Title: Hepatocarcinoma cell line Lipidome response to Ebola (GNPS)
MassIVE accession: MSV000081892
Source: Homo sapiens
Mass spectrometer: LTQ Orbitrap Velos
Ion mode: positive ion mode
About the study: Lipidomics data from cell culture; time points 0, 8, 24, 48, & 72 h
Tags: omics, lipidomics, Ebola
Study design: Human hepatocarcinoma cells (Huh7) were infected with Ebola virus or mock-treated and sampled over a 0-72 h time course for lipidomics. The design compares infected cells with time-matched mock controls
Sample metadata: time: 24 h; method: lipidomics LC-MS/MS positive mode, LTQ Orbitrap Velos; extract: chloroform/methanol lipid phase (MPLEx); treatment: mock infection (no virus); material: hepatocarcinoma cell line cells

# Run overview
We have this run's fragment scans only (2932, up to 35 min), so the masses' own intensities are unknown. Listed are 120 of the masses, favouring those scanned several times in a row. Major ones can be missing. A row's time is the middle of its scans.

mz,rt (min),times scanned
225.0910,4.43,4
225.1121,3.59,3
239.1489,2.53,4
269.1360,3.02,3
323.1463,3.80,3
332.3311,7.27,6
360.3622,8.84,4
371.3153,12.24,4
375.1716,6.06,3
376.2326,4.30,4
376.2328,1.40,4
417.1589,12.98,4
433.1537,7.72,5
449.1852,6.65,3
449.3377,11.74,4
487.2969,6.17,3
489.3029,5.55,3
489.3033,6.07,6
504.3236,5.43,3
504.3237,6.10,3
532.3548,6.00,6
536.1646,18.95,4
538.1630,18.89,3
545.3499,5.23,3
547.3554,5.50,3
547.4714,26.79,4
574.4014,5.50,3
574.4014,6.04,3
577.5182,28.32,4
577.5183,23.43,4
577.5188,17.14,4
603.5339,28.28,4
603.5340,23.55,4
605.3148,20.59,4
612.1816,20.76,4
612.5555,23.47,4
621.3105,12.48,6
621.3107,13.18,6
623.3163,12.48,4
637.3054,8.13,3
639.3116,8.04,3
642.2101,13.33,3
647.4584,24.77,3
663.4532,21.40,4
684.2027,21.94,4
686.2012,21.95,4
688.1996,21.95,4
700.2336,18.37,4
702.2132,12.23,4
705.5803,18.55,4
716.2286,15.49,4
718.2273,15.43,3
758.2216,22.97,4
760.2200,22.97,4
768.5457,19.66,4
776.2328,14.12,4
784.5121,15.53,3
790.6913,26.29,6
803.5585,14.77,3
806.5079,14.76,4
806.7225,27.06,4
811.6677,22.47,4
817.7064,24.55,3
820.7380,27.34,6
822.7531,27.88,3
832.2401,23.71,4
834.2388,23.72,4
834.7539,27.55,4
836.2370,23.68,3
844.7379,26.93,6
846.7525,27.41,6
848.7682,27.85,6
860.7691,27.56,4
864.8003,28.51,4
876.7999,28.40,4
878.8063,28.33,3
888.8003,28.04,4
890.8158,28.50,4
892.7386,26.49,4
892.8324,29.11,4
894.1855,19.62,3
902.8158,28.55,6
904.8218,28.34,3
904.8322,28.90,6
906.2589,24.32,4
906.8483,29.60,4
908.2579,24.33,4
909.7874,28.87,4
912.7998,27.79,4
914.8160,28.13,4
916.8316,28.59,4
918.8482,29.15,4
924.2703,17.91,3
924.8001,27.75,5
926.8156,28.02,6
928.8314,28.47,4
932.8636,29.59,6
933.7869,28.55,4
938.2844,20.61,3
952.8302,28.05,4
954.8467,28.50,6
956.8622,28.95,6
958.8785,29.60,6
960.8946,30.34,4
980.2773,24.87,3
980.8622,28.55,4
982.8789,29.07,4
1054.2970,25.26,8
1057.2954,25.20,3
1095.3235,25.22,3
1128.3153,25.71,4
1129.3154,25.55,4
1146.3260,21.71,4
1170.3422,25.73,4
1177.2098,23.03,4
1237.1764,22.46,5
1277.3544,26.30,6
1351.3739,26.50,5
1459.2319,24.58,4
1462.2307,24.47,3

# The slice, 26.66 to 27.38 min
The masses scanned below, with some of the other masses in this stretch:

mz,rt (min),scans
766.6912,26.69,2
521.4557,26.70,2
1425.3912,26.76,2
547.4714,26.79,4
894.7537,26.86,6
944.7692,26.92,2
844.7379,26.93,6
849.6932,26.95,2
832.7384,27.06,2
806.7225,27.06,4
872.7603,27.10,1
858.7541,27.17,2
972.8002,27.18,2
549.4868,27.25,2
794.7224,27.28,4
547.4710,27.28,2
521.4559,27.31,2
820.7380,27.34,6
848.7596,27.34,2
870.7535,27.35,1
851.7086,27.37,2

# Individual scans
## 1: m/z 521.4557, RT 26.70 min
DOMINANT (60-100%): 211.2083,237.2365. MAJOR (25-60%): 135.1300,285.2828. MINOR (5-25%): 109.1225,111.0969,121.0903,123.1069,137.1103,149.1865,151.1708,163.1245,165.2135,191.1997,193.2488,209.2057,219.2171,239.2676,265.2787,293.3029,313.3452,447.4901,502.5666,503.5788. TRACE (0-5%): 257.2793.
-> Tentative composition C33H61O4+. This scan alone may not settle the call.

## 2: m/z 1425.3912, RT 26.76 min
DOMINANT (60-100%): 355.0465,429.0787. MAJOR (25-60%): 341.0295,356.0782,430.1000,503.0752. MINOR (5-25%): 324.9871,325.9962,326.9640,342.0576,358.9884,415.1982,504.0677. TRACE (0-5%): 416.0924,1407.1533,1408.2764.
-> Likely siloxane background ion. This scan alone may not settle the call.

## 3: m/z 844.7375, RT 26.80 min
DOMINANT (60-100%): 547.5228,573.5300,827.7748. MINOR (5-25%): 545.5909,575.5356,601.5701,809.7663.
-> The ion is C53H98NO6+. This scan alone may not settle the call. Much of the strong signal is not assigned to this ion.

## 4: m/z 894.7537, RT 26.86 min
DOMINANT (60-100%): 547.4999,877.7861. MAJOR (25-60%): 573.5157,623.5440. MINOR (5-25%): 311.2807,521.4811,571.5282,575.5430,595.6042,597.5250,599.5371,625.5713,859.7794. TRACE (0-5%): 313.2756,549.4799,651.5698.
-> Tentative composition C57H100NO6+.

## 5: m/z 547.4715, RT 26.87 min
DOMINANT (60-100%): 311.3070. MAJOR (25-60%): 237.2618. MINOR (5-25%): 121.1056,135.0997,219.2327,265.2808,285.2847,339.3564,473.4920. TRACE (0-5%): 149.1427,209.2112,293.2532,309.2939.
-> Tentative composition C35H63O4+. This scan alone may not settle the call. Much of the strong signal is not assigned to this ion.

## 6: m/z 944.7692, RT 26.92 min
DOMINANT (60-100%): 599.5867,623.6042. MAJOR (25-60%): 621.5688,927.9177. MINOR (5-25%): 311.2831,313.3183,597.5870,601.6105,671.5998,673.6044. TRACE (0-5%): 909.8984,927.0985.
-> Tentative composition C61H102NO6+. Likely class: Glycerolipids.
Fragment ions:
- 597.5870 = C41H75NO+•
- 671.5998 = C44H79O4+

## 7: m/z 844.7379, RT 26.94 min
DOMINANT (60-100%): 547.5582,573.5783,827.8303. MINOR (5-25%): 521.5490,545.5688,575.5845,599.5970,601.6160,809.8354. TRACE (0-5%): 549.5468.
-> Tentative composition C53H98NO6+. This scan alone may not settle the call.

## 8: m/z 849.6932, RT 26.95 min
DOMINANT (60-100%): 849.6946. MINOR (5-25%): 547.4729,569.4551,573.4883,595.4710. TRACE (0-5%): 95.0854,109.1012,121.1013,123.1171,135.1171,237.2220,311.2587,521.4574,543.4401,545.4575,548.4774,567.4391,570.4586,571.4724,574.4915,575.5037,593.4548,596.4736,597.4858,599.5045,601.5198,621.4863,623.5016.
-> Tentative composition C53H94NaO6+.
Fragment ions:
- 95.0854 = C7H11+
- 109.1012 = C8H13+
- 121.1013 = C9H13+
- 123.1171 = C9H15+
- 135.1171 = C10H15+
- 237.2220 = C16H29O+
- 311.2587 = C19H35O3+
- 521.4574 = C33H61O4+
- 545.4575 = C35H61O4+
- 547.4729 = C35H63O4+
- 567.4391 = C35H60NaO4+
- 573.4883 = C37H65O4+
- 593.4548 = C37H62NaO4+
- 597.4858 = C37H66NaO4+
- 599.5045 = C39H67O4+
- 601.5198 = C39H69O4+
- 621.4863 = C39H66NaO4+
- 623.5016 = C39H68NaO4+
- 849.6946 = C53H94NaO6+ (precursor)

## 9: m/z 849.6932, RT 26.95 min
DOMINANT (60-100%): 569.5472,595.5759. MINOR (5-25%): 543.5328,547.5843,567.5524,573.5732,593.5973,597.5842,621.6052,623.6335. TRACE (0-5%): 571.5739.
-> The ion is C53H94NaO6+. This scan alone may not settle the call.

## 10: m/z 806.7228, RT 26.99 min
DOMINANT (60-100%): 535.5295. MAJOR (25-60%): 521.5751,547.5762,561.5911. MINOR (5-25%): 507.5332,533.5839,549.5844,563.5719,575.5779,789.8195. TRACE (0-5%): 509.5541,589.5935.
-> The ion is C50H96NO6+. This scan alone may not settle the call.

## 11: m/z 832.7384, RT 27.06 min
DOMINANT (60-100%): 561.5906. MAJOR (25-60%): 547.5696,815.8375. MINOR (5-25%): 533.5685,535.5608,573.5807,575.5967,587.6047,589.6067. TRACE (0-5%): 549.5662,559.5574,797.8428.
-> The ion is C52H98NO6+. This scan alone may not settle the call.

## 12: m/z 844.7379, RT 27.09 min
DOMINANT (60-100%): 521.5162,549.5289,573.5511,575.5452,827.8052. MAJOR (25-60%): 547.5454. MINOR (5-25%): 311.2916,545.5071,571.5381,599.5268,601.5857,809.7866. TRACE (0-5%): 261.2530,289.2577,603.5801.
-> Tentative composition C53H98NO6+.

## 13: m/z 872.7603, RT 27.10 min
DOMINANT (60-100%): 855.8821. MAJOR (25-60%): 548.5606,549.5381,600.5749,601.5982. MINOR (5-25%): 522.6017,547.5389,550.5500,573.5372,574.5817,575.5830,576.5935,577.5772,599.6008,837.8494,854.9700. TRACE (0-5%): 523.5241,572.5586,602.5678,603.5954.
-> Tentative composition C55H100NO6+. What was isolated is the M+2 isotope of that ion.

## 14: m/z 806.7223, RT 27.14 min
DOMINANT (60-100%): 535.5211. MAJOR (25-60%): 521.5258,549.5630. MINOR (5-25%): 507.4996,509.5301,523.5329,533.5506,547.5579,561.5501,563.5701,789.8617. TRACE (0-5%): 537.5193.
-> The ion is C50H96NO6+. This scan alone may not settle the call.

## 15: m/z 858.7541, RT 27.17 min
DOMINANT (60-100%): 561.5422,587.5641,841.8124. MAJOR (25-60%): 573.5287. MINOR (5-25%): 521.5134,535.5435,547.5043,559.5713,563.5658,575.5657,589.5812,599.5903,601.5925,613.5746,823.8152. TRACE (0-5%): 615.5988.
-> Tentative composition C54H100NO6+.

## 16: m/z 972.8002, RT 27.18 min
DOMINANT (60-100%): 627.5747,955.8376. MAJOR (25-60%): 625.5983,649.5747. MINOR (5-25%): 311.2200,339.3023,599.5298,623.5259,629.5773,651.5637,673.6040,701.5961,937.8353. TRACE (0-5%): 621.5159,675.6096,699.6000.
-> The ion is C63H106NO6+. This scan alone may not settle the call.

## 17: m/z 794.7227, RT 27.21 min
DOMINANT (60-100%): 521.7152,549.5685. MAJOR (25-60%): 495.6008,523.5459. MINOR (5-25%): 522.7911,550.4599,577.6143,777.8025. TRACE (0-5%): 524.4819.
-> Tentative composition C49H96NO6+.

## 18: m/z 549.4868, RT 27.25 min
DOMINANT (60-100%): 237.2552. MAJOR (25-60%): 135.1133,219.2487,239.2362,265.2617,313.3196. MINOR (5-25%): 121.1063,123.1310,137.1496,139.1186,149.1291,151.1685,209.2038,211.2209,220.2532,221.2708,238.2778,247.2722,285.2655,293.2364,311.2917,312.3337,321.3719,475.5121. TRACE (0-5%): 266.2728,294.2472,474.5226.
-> Tentative composition C35H65O4+.

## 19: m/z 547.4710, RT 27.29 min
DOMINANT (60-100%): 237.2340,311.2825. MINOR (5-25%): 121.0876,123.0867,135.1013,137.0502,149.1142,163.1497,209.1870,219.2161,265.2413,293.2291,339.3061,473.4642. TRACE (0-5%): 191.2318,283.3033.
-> Tentative composition C35H63O4+. This scan alone may not settle the call. Much of the strong signal is not assigned to this ion.

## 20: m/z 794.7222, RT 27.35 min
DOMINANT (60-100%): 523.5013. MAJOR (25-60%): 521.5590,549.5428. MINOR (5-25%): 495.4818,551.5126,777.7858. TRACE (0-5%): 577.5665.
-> Tentative composition C49H96NO6+.

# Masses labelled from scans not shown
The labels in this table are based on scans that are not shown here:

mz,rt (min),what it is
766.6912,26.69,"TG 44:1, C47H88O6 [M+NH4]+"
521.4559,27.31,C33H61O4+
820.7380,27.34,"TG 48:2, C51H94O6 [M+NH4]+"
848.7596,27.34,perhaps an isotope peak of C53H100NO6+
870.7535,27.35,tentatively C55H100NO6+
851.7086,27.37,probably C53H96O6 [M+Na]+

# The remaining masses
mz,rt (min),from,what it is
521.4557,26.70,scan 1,tentatively C33H61O4+
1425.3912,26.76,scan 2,probably a siloxane background ion
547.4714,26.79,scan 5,tentatively C35H63O4+ (the spectrum may be mixed)
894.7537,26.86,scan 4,tentatively C57H100NO6+
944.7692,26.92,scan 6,tentatively C61H102NO6+
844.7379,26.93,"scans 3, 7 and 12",probably C53H98NO6+ (the spectrum may be mixed)
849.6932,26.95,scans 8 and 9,tentatively C53H94NaO6+
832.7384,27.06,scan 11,probably C52H98NO6+
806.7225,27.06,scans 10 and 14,probably C50H96NO6+
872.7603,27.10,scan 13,perhaps an isotope peak of C55H100NO6+
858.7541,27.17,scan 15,tentatively C54H100NO6+
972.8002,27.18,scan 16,probably C63H106NO6+
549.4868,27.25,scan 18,tentatively C35H65O4+
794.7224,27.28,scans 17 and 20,tentatively C49H96NO6+
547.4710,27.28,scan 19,tentatively C35H63O4+ (the spectrum may be mixed)